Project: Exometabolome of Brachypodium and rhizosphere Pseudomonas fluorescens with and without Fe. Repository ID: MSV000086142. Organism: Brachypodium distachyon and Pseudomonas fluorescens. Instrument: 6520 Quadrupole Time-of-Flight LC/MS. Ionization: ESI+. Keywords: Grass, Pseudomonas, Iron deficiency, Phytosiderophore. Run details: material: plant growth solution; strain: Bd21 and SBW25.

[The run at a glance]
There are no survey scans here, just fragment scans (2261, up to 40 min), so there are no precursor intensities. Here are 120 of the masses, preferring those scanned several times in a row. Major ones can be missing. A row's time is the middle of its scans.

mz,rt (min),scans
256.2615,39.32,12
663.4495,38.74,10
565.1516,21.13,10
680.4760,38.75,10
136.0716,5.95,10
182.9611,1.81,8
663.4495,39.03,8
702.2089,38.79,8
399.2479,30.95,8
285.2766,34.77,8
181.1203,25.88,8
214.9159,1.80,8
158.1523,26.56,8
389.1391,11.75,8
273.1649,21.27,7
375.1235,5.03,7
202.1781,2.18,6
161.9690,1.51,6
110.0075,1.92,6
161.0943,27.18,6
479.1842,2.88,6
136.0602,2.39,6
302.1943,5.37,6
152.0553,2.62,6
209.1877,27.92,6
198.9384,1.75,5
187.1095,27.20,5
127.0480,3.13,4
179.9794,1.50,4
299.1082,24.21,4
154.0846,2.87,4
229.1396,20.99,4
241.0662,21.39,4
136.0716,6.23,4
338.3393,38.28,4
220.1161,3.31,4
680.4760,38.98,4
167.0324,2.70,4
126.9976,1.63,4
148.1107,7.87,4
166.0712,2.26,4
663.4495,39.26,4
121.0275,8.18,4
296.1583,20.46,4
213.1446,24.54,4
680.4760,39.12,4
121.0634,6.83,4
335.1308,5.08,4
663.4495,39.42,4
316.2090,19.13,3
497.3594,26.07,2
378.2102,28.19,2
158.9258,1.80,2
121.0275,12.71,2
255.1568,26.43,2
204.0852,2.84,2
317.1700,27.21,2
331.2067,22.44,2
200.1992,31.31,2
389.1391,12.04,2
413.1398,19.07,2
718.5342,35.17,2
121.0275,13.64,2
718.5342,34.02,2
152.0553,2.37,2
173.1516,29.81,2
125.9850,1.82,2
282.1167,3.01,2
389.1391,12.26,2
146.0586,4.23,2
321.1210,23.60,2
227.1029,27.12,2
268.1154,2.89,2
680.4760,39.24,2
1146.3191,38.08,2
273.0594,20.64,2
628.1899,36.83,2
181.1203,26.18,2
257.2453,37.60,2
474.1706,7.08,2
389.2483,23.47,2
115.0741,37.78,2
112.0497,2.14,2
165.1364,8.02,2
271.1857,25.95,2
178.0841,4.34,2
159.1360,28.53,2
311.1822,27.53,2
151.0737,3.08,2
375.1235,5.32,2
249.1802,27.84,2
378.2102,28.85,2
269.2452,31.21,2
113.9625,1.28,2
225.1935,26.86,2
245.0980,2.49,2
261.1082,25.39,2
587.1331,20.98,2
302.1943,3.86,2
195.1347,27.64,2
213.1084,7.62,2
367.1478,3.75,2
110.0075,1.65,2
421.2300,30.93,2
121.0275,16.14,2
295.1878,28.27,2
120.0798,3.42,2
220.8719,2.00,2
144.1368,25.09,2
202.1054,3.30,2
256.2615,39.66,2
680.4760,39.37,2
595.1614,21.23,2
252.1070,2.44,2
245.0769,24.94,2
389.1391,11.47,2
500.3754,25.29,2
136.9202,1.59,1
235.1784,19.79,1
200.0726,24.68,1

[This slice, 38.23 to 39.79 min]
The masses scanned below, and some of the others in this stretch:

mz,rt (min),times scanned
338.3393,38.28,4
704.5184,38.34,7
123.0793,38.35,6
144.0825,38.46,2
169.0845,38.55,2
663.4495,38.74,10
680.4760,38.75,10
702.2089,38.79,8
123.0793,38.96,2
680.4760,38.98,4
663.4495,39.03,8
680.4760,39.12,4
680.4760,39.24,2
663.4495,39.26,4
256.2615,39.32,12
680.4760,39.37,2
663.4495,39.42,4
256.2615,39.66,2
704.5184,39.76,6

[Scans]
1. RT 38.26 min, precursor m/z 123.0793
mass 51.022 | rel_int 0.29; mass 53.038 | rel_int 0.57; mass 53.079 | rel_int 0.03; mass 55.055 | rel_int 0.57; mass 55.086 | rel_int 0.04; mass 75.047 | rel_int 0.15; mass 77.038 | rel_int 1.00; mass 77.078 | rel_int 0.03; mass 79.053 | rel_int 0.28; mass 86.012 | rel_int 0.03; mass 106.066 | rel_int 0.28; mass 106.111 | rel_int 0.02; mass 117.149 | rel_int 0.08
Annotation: The ion is C8H11O+.
Peak assignments:
79.053: C6H7+
77.038: C6H5+
55.055: C4H7+
53.038: C4H5+
51.022: C4H3+

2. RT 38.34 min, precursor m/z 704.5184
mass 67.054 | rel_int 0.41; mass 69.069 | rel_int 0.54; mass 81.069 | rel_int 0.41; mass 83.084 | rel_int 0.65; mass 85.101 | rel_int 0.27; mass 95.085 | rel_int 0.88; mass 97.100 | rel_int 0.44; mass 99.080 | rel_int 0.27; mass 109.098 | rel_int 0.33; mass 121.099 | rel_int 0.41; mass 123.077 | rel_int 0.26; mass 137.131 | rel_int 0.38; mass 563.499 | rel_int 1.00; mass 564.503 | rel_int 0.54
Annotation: Lipid: PE 33:1 (C38H74NO8P, [M+H]+).
Peak assignments:
563.499: C36H67O4+
137.131: C10H17+
99.080: C6H11O+
97.100: C7H13+
95.085: C7H11+
85.101: C6H13+
83.084: C6H11+
81.069: C6H9+
69.069: C5H9+
67.054: C5H7+

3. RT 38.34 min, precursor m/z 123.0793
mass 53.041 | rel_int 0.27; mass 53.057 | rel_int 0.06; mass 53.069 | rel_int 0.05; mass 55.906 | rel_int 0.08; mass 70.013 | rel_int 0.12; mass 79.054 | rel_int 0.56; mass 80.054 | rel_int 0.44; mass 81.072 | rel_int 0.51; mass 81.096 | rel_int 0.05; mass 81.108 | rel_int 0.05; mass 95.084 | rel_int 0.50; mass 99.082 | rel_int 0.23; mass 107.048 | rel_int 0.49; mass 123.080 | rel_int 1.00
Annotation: The ion is C8H11O+.

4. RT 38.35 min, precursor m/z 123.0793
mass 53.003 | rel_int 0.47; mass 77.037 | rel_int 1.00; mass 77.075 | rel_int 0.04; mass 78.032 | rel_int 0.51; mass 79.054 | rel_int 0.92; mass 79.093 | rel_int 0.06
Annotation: Likely formula C8H10O ([M+H]+, ion C8H11O+).
Structure candidates for C8H10O [M+H]+, most likely first:
4-Ethylphenol, CCc1ccc(O)cc1 10%
2-Ethylphenol, CCc1ccccc1O 4%
2,3-dimethylphenol, Cc1cccc(O)c1C 3%
2,5-dimethylphenol, Cc1ccc(C)c(O)c1 3%
none of these 80%
Peak assignments:
79.054: C6H7+
77.037: C6H5+
53.003: C3HO+

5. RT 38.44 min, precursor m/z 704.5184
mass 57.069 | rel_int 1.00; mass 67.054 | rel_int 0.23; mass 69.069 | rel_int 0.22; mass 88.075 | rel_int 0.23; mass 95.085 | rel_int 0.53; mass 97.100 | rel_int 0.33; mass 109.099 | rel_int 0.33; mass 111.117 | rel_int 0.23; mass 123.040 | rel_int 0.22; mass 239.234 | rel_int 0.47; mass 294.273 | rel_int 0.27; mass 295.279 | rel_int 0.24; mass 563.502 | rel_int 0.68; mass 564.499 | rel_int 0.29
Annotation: Lipid: PE 33:1 (C38H74NO8P, [M+H]+).
Peak assignments:
563.502: C36H67O4+
239.234: C16H31O+
109.099: C8H13+
97.100: C7H13+
95.085: C7H11+
88.075: C4H10NO+
69.069: C5H9+
67.054: C5H7+
57.069: C4H9+

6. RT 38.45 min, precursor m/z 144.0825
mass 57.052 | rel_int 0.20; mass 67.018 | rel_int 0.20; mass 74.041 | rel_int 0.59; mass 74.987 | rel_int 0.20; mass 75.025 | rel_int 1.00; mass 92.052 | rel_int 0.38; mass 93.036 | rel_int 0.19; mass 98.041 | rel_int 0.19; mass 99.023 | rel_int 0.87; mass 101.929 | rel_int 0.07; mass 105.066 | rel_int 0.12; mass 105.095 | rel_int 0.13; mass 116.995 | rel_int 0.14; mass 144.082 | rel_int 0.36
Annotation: Losses from the precursor: C2H6O to 98.041.

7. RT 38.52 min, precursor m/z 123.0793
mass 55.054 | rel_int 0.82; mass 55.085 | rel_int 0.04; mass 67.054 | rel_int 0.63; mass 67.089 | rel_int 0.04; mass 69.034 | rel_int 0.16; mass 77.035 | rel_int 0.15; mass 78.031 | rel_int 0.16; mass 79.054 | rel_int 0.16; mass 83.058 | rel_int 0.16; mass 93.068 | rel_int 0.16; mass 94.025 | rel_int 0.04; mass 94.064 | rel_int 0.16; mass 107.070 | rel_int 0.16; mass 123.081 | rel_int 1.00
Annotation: The ion is C8H11O+.
Structure candidates for C8H10O [M+H]+, most likely first:
dispiro[2.0.24.23]octan-7-one, O=C1CC2(CC2)C12CC2 30%
1-prop-1-ynyl-3-oxabicyclo[3.1.0]hexane, CC#CC12COCC1C2 7%
4-methyl-3,4-dihydro-2H-cyclopenta[b]furan, CC1C=CC2=C1CCO2 7%
none of these 56%
Peak assignments:
123.081: C8H11O+ precursor
79.054: C6H7+
67.054: C5H7+
55.054: C4H7+

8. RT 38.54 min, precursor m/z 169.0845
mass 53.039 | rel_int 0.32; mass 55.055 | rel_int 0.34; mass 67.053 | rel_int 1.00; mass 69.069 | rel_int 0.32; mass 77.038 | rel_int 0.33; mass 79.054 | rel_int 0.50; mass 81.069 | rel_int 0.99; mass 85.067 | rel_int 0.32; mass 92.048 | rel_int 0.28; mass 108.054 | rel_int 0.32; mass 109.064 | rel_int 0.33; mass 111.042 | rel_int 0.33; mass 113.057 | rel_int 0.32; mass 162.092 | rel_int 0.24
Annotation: Likely formula C9H12O3 ([M+H]+, ion C9H13O3+).
Structure candidates for C9H12O3 [M+H]+, most likely first:
prop-2-ynyl 5-oxohexanoate, C#CCOC(=O)CCCC(C)=O 15%
3,5-dimethyl-5-(2-oxopropyl)furan-2-one, CC(=O)CC1(C)C=C(C)C(=O)O1 4%
none of these 81%
Peak assignments:
111.042: C6H7O2+
109.064: C7H9O+
81.069: C6H9+
79.054: C6H7+
77.038: C6H5+
69.069: C5H9+
67.053: C5H7+
55.055: C4H7+

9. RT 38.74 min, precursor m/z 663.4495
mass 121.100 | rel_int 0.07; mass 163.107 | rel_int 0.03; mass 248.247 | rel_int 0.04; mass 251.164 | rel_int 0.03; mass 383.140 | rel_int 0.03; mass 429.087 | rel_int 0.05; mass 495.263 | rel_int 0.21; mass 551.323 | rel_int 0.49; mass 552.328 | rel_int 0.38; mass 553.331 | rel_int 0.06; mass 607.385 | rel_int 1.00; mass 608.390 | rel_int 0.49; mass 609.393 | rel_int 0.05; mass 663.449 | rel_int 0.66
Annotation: The ion is C42H64O4P+. Class: Organic phosphoric acids and derivatives.
Peak assignments:
663.449: C42H64O4P+ precursor
607.385: C38H56O4P+
551.323: C34H48O4P+
495.263: C30H40O4P+
121.100: C9H13+

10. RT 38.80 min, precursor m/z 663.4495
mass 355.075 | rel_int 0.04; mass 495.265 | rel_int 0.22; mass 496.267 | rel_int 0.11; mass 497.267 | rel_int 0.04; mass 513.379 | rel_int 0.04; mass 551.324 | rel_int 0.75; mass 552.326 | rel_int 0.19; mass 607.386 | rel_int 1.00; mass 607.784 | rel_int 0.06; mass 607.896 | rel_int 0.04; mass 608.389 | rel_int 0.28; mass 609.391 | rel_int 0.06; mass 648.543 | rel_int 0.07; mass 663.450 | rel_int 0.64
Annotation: The ion is C42H64O4P+. Class: Organic phosphoric acids and derivatives.
Peak assignments:
663.450: C42H64O4P+ precursor
607.386: C38H56O4P+
551.324: C34H48O4P+
496.267: C30H41O4P+•
495.265: C30H40O4P+

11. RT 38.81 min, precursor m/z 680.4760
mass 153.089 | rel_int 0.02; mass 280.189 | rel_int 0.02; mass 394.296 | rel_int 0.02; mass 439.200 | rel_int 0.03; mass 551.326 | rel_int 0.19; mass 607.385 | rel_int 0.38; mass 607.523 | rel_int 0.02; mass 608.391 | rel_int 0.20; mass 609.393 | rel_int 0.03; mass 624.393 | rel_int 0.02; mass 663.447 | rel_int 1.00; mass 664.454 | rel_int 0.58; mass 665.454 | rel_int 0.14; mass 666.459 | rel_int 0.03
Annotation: The ion is C42H67NO4P+. Another ion of the same compound would help confirm this.
Peak assignments:
665.454: C41H64NO4P+•
664.454: C42H65O4P+•
663.447: C42H64O4P+
608.391: C38H57O4P+•
607.385: C38H56O4P+
551.326: C34H48O4P+

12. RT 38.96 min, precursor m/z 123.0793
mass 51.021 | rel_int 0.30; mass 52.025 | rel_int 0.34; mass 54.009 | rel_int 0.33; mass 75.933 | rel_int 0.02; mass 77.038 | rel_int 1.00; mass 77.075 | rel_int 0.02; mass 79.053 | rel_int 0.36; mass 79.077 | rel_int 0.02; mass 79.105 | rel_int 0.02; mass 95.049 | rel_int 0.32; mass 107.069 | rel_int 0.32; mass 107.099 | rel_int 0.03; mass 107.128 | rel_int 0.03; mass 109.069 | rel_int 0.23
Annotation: Likely formula C8H10O ([M+H]+, ion C8H11O+).
Structure candidates for C8H10O [M+H]+, most likely first:
2-Ethylphenol, CCc1ccccc1O 39%
Ethyl phenyl ether, CCOc1ccccc1 4%
none of these 57%
Peak assignments:
95.049: C6H7O+
79.053: C6H7+
77.038: C6H5+

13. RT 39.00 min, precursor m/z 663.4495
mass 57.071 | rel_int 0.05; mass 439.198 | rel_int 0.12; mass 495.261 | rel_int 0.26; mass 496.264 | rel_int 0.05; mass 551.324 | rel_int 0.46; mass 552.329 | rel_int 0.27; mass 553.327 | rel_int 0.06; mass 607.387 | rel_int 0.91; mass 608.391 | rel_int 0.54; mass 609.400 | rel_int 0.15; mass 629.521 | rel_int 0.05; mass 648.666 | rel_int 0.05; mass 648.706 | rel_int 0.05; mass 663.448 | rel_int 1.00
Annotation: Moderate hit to Tris(2,4-di-tert-butylphenyl)phosphate, CC(C)(C)c1ccc(OP(=O)(Oc2ccc(C(C)(C)C)cc2C(C)(C)C)Oc2ccc(C(C)(C)C)cc2C(C)(C)C)c(C(C)(C)C)c1; C42H63O4P as [M+H]+. The formula is firmer than the structure. Compound class: Organic acids and derivatives / Organic phosphoric acids and derivatives.
Peak assignments:
663.448: C42H64O4P+ precursor
609.400: C38H58O4P+
608.391: C38H57O4P+•
607.387: C38H56O4P+
552.329: C34H49O4P+•

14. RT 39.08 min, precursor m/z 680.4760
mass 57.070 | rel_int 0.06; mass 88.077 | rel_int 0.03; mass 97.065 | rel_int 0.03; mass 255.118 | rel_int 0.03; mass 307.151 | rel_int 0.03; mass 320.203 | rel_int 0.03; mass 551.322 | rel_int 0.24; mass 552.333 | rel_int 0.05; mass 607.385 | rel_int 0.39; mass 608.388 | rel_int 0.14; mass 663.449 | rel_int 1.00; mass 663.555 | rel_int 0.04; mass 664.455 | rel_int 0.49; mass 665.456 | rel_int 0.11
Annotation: The ion is C42H67NO4P+. Another ion of the same compound would help confirm this.
Peak assignments:
663.449: C42H64O4P+
607.385: C38H56O4P+
551.322: C34H48O4P+
57.070: C4H9+

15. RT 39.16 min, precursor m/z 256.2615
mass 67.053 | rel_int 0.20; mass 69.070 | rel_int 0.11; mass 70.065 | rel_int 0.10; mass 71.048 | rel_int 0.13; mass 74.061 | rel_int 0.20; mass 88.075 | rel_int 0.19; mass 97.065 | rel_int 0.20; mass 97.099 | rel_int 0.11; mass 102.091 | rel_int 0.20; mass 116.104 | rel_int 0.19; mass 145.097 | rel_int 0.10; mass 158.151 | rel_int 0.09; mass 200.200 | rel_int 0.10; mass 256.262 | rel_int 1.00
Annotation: Likely formula C16H33NO ([M+H]+, ion C16H34NO+).
Peak assignments:
256.262: C16H34NO+ precursor
200.200: C12H26NO+
102.091: C5H12NO+
97.099: C7H13+
97.065: C6H9O+
88.075: C4H10NO+
71.048: C4H7O+
70.065: C4H8N+
69.070: C5H9+
67.053: C5H7+

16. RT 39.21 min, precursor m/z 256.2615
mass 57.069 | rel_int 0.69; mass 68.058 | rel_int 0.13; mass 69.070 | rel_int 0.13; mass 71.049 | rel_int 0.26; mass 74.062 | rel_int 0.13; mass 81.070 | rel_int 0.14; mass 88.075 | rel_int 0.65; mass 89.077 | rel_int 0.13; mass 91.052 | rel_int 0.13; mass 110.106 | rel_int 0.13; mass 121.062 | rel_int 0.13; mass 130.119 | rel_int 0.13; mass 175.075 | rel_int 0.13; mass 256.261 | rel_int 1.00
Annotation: Likely formula C16H33NO ([M+H]+, ion C16H34NO+).
Peak assignments:
256.261: C16H34NO+ precursor
88.075: C4H10NO+
81.070: C6H9+
71.049: C4H7O+
69.070: C5H9+
57.069: C4H9+

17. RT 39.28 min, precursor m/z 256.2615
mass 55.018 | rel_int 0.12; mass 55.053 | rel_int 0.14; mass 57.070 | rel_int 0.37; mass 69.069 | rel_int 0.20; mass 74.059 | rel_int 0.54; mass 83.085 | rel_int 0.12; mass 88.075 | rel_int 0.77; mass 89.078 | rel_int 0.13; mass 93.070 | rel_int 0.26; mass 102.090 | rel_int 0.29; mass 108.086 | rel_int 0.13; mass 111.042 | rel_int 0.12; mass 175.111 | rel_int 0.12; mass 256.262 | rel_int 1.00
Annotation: Likely formula C16H33NO ([M+H]+, ion C16H34NO+).
Structure candidates for C16H33NO [M+H]+, most likely first:
Palmitamide, CCCCCCCCCCCCCCCC(N)=O 24%
none of these 76%
Peak assignments:
256.262: C16H34NO+ precursor
102.090: C5H12NO+
93.070: C7H9+
88.075: C4H10NO+
83.085: C6H11+
74.059: C3H8NO+
69.069: C5H9+
57.070: C4H9+
55.053: C4H7+
55.018: C3H3O+

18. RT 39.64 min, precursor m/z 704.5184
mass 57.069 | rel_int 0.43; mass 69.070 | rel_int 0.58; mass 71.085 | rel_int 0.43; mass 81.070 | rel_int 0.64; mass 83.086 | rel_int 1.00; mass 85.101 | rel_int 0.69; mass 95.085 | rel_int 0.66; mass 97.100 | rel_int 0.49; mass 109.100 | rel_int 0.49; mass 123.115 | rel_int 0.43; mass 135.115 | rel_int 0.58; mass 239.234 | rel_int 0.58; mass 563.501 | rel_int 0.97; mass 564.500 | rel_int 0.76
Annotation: phosphatidylethanolamine; PE 33:1; C38H74NO8P; [M+H]+.
Peak assignments:
563.501: C36H67O4+
239.234: C16H31O+
123.115: C9H15+
109.100: C8H13+
97.100: C7H13+
95.085: C7H11+
85.101: C6H13+
83.086: C6H11+
81.070: C6H9+
71.085: C5H11+
69.070: C5H9+
57.069: C4H9+

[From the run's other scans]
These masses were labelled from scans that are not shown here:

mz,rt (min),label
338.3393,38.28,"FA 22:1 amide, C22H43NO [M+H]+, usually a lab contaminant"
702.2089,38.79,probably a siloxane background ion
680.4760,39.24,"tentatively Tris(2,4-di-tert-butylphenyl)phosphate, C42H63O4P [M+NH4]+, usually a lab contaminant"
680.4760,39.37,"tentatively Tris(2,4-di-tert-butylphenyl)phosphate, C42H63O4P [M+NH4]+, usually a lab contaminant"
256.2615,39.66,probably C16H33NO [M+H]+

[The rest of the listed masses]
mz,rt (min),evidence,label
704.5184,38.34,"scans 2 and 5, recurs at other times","PE 33:1, C38H74NO8P [M+H]+ (perhaps background, or a peak's tail)"
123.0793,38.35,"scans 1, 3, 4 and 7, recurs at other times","probably C8H10O [M+H]+ (perhaps background, or a peak's tail)"
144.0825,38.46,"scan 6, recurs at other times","unassigned (perhaps background, or a peak's tail)"
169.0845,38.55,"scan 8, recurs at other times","probably C9H12O3 [M+H]+ (perhaps background, or a peak's tail)"
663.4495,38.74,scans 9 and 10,C42H64O4P+
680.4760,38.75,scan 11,probably C42H67NO4P+
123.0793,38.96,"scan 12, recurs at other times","probably C8H10O [M+H]+ (perhaps background, or a peak's tail)"
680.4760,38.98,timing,"probably [M+NH4]+ of the molecule that gives 663.4495 (tentatively Tris(2,4-di-tert-butylphenyl)phosphate or an isomer), usually a lab contaminant"
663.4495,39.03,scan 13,"tentatively Tris(2,4-di-tert-butylphenyl)phosphate or an isomer, C42H63O4P [M+H]+, usually a lab contaminant"
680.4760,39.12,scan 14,probably C42H67NO4P+
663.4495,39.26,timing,"probably [M+H]+ of the molecule that gives 680.4760 (tentatively Tris(2,4-di-tert-butylphenyl)phosphate), usually a lab contaminant"
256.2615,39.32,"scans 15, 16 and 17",probably C16H33NO [M+H]+
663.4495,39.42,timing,"probably [M+H]+ of the molecule that gives 680.4760 (tentatively Tris(2,4-di-tert-butylphenyl)phosphate), usually a lab contaminant"
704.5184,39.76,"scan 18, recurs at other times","PE 33:1, C38H74NO8P [M+H]+ (perhaps background, or a peak's tail)"

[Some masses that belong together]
- At 39.03 min, 2 masses probably come from one molecule, tentatively Tris(2,4-di-tert-butylphenyl)phosphate or an isomer (C42H63O4P), usually a lab contaminant: 663.4495 [M+H]+ and 680.4760 [M+NH4]+.
- At 39.24 min, 2 masses probably come from one molecule, tentatively Tris(2,4-di-tert-butylphenyl)phosphate (C42H63O4P), usually a lab contaminant: 680.4760 [M+NH4]+ and 663.4495 [M+H]+.
- At 39.37 min, 2 masses probably come from one molecule, tentatively Tris(2,4-di-tert-butylphenyl)phosphate (C42H63O4P), usually a lab contaminant: 680.4760 [M+NH4]+ and 663.4495 [M+H]+.